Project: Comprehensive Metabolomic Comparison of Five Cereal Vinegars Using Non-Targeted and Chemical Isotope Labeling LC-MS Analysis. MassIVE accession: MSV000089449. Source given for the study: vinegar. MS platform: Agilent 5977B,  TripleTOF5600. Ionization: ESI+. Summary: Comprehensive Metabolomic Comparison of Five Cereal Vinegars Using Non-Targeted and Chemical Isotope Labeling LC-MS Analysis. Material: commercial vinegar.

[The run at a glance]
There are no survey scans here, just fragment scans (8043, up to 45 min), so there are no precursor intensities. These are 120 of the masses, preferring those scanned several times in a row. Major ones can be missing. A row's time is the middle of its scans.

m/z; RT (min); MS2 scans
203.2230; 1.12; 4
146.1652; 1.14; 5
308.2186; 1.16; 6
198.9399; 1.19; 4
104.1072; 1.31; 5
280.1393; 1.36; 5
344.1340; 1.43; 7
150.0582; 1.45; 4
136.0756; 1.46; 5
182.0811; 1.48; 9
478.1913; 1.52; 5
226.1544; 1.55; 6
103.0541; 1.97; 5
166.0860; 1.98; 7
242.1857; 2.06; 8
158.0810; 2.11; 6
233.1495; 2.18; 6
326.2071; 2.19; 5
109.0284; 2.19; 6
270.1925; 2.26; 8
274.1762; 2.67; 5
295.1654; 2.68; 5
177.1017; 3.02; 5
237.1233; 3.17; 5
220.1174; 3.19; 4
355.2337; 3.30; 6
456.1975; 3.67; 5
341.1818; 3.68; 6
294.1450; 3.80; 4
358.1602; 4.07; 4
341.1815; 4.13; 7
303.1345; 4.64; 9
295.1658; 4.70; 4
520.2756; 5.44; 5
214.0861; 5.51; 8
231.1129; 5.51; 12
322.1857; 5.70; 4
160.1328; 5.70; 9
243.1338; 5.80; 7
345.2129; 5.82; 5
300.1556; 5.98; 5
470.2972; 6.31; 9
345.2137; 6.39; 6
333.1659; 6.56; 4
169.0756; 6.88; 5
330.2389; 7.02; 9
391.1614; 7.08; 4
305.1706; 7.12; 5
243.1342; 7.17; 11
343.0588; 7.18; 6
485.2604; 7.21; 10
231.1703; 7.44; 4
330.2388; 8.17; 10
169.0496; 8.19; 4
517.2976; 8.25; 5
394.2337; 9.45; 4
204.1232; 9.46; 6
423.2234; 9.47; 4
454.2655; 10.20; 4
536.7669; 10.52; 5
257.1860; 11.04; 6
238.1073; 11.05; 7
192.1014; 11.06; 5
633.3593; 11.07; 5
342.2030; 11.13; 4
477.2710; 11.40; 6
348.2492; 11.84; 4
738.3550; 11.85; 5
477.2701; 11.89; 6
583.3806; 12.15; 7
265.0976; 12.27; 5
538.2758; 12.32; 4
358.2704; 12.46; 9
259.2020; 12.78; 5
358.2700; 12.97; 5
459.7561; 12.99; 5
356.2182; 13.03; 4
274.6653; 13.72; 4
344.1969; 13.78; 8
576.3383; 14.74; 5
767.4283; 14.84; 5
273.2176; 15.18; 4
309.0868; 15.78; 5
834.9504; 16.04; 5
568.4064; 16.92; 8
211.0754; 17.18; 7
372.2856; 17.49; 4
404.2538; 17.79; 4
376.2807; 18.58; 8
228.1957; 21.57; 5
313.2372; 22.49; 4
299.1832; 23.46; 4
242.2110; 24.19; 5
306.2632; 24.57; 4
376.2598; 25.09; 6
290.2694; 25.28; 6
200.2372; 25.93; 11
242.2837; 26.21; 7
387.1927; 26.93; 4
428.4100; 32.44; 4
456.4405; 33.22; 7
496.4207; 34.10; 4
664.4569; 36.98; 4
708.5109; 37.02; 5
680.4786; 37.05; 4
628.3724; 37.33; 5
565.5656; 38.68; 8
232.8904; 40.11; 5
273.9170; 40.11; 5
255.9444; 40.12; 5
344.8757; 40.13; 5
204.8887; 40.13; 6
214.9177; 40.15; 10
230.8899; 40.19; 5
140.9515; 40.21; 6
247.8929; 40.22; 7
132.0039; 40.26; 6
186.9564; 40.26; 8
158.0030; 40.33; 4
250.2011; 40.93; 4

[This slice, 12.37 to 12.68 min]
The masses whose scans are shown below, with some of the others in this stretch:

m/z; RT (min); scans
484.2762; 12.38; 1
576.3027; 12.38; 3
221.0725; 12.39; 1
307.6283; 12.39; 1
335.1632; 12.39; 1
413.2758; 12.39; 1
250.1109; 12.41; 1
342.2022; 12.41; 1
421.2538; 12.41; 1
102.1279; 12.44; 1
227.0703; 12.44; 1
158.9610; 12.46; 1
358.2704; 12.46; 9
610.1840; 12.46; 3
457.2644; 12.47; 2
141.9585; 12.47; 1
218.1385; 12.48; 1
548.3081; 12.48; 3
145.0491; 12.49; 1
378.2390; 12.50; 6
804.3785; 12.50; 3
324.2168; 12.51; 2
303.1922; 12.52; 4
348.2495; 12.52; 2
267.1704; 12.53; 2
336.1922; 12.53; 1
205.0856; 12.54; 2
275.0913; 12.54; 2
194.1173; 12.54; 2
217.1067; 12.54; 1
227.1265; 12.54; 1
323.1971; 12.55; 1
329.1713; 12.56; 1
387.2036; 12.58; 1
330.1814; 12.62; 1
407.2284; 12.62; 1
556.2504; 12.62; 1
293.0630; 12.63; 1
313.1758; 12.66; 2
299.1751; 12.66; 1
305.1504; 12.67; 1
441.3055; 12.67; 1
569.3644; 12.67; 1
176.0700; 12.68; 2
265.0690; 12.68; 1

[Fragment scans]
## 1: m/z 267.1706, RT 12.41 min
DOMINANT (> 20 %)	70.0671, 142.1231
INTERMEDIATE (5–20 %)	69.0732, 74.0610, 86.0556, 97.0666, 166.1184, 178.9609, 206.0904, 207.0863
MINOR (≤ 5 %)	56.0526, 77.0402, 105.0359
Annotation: Ion C14H23N2O3+, likely [M+H]+ of C14H22N2O3; structure open. Estimated probability 0.85. Class: Carboxylic acids and derivatives. A better scan would help confirm this.

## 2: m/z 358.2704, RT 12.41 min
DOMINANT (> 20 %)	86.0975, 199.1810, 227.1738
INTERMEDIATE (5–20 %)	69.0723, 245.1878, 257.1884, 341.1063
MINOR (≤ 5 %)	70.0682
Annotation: Ion C18H36N3O4+, likely [M+H]+ of C18H35N3O4; structure open. Estimated probability 0.97.
Candidates for C18H35N3O4 [M+H]+, with the chance of each: Leu-leu-leu, CC(C)CC(N)C(=O)NC(CC(C)C)C(=O)NC(CC(C)C)C(=O)O 0.15; Ile-Ile-Ile, CCC(C)C(N)C(=O)NC(C(=O)NC(C(=O)O)C(C)CC)C(C)CC 0.04; something else 0.81

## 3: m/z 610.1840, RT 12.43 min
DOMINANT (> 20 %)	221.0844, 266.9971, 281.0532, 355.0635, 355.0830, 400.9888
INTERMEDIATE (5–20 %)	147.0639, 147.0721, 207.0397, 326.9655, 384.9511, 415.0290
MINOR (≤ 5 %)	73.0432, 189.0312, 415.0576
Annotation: Likely siloxane background ion. Estimated probability 0.95.

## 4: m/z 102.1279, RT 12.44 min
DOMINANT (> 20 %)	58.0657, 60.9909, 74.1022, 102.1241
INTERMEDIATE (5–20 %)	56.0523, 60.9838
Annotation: Ion C6H16N+, likely [M+H]+ of C6H15N; structure open. Estimated probability 0.95. Class: Organonitrogen compounds.

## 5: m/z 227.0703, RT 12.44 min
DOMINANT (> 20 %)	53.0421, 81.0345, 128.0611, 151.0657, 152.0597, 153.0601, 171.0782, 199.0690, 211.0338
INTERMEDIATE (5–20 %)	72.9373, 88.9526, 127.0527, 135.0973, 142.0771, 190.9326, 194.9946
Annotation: Ion formula probably C14H11O3+. A better scan would help confirm this. Some main peaks are unassigned, so the spectrum may be mixed.

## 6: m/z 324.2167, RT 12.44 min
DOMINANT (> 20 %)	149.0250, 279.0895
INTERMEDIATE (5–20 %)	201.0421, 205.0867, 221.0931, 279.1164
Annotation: Composition C18H30NO4+; not identified further.

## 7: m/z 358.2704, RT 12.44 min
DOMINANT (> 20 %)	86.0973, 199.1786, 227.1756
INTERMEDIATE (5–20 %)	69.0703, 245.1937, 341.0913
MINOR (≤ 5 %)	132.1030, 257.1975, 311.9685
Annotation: Ion C18H36N3O4+, likely [M+H]+ of C18H35N3O4; structure open. Estimated probability 0.97.
Candidates for C18H35N3O4 [M+H]+, with the chance of each: Leu-leu-leu, CC(C)CC(N)C(=O)NC(CC(C)C)C(=O)NC(CC(C)C)C(=O)O 0.15; Ile-Ile-Ile, CCC(C)C(N)C(=O)NC(C(=O)NC(C(=O)O)C(C)CC)C(C)CC 0.04; something else 0.81

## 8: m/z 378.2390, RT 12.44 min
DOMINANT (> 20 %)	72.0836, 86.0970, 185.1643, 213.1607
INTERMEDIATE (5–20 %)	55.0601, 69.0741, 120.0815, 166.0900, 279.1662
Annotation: [M+H]+ of C20H31N3O4; a weak lead is Ile-Val-Phe, CCC(C)C(N)C(=O)NC(C(=O)NC(Cc1ccccc1)C(=O)O)C(C)C or something close to it. Estimated probability 0.53. Class: Polypeptides.
Candidates for C20H31N3O4 [M+H]+, with the chance of each: Ile-Val-Phe, CCC(C)C(N)C(=O)NC(C(=O)NC(Cc1ccccc1)C(=O)O)C(C)C 0.43; Leu-Val-Phe, CC(C)CC(N)C(=O)NC(C(=O)NC(Cc1ccccc1)C(=O)O)C(C)C 0.04; Val-Ile-Phe, CCC(C)C(NC(=O)C(N)C(C)C)C(=O)NC(Cc1ccccc1)C(=O)O 0.03; something else 0.50

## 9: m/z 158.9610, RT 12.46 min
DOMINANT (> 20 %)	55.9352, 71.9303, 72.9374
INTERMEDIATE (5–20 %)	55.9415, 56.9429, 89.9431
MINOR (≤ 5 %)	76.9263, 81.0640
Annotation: Likely inorganic or metal-containing ion. Estimated probability 0.80.

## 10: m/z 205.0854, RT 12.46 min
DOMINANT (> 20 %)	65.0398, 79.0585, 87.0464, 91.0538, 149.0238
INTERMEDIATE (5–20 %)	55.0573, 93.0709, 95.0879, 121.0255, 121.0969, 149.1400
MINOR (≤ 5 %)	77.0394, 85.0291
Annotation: Losses from the precursor: C4H8 to 149.0238. Ion formula probably C12H13O3+. A better scan would help confirm this.

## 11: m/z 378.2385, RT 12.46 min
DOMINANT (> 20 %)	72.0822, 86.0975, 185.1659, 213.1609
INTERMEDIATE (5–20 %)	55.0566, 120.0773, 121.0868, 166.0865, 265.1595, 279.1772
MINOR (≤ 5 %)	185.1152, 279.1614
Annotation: [M+H]+ of C20H31N3O4; a weak lead is Ile-Val-Phe, CCC(C)C(N)C(=O)NC(C(=O)NC(Cc1ccccc1)C(=O)O)C(C)C or something close to it. Estimated probability 0.53. Class: Polypeptides.
Candidates for C20H31N3O4 [M+H]+, with the chance of each: Ile-Val-Phe, CCC(C)C(N)C(=O)NC(C(=O)NC(Cc1ccccc1)C(=O)O)C(C)C 0.43; Leu-Val-Phe, CC(C)CC(N)C(=O)NC(C(=O)NC(Cc1ccccc1)C(=O)O)C(C)C 0.04; Val-Ile-Phe, CCC(C)C(NC(=O)C(N)C(C)C)C(=O)NC(Cc1ccccc1)C(=O)O 0.03; something else 0.50

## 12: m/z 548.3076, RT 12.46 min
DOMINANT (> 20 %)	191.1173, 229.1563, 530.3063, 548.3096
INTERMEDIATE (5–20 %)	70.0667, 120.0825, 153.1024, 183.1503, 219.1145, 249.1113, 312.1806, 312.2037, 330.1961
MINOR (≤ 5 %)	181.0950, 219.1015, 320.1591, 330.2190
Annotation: Ion formula probably C27H42N5O7+. Estimated probability 0.51.

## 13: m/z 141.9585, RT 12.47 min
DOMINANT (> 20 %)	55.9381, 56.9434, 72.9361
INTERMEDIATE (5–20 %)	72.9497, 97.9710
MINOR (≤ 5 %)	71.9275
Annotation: Likely inorganic or metal-containing ion. Estimated probability 0.80.

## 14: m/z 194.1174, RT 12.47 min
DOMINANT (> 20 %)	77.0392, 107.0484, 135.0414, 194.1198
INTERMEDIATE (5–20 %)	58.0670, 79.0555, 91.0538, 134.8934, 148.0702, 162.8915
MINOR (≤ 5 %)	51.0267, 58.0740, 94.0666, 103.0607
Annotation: Ion formula probably C11H16NO2+. Another ion of the same compound would help confirm this.

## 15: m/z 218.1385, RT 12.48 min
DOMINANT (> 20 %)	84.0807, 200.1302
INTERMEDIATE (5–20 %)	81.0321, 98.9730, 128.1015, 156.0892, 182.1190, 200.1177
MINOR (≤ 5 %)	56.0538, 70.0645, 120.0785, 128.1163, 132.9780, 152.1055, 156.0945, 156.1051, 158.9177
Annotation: Composition C10H20NO4+; not identified further. A better scan would help confirm this.

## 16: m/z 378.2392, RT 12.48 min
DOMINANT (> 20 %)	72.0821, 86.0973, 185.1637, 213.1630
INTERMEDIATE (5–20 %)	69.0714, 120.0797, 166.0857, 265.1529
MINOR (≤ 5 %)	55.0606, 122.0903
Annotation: Composition C20H32N3O4+; not identified further. A better scan would help confirm this.

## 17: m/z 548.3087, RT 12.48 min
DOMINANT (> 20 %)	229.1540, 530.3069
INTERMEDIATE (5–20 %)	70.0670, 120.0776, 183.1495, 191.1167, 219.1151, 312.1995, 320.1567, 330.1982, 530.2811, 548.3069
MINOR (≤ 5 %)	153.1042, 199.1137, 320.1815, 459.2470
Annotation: Ion formula probably C27H42N5O7+. Estimated probability 0.51.

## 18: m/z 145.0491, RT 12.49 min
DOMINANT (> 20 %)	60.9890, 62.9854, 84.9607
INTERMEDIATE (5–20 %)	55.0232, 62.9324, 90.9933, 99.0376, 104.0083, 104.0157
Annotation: Composition C6H9O4+; not identified further. Some main peaks are unassigned, so the spectrum may be mixed.

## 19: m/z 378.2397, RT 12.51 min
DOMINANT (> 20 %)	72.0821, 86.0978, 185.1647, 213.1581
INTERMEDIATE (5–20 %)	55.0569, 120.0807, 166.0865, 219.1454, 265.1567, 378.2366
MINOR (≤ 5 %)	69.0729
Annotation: Composition C20H32N3O4+; not identified further. A better scan would help confirm this.

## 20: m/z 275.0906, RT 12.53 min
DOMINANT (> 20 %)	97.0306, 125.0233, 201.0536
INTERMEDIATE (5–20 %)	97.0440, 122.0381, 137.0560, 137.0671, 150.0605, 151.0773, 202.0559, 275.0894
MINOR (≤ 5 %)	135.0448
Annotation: Ion formula probably C15H15O5+. Estimated probability 0.57.

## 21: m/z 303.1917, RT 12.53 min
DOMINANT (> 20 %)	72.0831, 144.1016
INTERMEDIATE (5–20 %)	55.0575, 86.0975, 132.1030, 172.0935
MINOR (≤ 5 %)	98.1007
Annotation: Ion C14H27N2O5+, likely [M+H]+ of C14H26N2O5; structure open. A better scan would help confirm this. Estimated probability 0.85.

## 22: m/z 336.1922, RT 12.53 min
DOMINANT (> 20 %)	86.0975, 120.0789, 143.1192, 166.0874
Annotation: Composition C17H26N3O4+; not identified further. A better scan would help confirm this. Estimated probability 0.98.

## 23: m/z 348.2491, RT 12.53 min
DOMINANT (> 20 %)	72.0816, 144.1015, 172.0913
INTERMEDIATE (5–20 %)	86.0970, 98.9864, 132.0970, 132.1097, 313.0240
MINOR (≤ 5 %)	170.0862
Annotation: Small ions: 86.0970 C5H12N+, 72.0816 C4H10N+.

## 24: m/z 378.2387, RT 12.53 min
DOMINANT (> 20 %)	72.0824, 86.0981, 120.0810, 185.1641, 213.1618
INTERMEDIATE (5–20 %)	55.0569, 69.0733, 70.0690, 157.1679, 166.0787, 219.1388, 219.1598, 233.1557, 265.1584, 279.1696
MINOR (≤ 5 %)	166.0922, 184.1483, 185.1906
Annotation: Composition C20H32N3O4+; not identified further. A better scan would help confirm this.

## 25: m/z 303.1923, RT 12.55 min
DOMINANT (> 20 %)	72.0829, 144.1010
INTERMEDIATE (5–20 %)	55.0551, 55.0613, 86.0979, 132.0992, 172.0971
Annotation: Ion formula probably C14H27N2O5+. A better scan would help confirm this.

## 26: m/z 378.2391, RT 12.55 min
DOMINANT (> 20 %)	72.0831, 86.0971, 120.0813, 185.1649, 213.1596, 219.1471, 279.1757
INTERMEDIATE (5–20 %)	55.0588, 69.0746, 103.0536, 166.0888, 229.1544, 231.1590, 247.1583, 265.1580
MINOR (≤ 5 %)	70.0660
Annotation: Ion C20H32N3O4+, likely [M+H]+ of C20H31N3O4; structure open. Estimated probability 0.96. Class: Polypeptides.
Candidates for C20H31N3O4 [M+H]+, with the chance of each: Val-Leu-Phe, CC(C)CC(NC(=O)C(N)C(C)C)C(=O)NC(Cc1ccccc1)C(=O)O 0.19; Val-Ile-Phe, CCC(C)C(NC(=O)C(N)C(C)C)C(=O)NC(Cc1ccccc1)C(=O)O 0.08; something else 0.73

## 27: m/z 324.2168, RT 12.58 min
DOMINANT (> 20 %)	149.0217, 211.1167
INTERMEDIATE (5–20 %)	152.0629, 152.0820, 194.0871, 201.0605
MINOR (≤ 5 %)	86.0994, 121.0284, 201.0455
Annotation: Composition C18H30NO4+; not identified further. Some main peaks are unassigned, so the spectrum may be mixed.

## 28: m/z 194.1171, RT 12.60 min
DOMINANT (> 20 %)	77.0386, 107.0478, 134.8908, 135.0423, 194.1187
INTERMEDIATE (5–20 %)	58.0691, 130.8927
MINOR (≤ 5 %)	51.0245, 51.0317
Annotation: Ion formula probably C11H16NO2+. The call may need more than this one scan.

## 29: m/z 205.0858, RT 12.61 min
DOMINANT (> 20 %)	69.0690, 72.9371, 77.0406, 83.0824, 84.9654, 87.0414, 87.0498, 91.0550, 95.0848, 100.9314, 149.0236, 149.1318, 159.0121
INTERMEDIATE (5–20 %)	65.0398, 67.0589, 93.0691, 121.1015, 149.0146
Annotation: Losses from the precursor: C4H8 to 149.0236. Ion formula probably C12H13O3+. Some main peaks are unassigned, so the spectrum may be mixed.

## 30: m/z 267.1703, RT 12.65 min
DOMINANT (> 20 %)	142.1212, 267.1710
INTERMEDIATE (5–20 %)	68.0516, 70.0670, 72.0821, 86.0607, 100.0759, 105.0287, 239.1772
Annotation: Small ions: 100.0759 C5H10NO+, 86.0607 C4H8NO+.

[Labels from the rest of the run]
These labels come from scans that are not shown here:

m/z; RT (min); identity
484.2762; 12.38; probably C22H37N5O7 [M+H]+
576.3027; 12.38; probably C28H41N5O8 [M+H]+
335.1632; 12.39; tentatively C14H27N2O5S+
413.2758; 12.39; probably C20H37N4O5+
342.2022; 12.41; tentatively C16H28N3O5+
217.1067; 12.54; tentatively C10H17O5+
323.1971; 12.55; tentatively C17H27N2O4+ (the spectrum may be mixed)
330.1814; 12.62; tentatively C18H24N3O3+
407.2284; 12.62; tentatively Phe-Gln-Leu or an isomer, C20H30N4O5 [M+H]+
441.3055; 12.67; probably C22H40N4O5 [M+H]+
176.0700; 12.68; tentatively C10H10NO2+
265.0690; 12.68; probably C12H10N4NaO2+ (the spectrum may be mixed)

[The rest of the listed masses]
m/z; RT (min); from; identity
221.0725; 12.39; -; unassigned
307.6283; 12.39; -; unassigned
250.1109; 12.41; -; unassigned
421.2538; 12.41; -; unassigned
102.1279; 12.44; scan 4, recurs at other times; probably C6H15N [M+H]+ (perhaps background, or a peak's tail)
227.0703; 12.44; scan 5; tentatively C14H11O3+ (the spectrum may be mixed)
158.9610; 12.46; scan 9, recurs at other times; probably an inorganic or metal-containing ion (perhaps background, or a peak's tail)
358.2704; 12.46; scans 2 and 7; probably C18H35N3O4 [M+H]+
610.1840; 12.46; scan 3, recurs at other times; probably a siloxane background ion (perhaps background, or a peak's tail)
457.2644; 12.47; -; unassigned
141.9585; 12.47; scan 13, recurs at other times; probably an inorganic or metal-containing ion (perhaps background, or a peak's tail)
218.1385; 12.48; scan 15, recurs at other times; probably C10H20NO4+ (perhaps background, or a peak's tail)
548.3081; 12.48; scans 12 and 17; tentatively C27H42N5O7+
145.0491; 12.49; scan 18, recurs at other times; probably C6H9O4+ (the spectrum may be mixed) (perhaps background, or a peak's tail)
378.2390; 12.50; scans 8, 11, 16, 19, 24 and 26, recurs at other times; tentatively Ile-Val-Phe or an isomer, C20H31N3O4 [M+H]+ (perhaps background, or a peak's tail)
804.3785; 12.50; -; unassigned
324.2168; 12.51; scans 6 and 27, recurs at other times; probably C18H30NO4+ (perhaps background, or a peak's tail)
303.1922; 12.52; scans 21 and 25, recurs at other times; probably C14H26N2O5 [M+H]+ (perhaps background, or a peak's tail)
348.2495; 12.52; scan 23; unassigned
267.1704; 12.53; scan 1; probably C14H22N2O3 [M+H]+
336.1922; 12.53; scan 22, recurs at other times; probably C17H26N3O4+ (perhaps background, or a peak's tail)
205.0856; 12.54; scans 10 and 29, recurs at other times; tentatively C12H13O3+ (perhaps background, or a peak's tail)
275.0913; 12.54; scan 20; tentatively C15H15O5+
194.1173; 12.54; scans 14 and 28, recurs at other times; tentatively C11H16NO2+ (perhaps background, or a peak's tail)
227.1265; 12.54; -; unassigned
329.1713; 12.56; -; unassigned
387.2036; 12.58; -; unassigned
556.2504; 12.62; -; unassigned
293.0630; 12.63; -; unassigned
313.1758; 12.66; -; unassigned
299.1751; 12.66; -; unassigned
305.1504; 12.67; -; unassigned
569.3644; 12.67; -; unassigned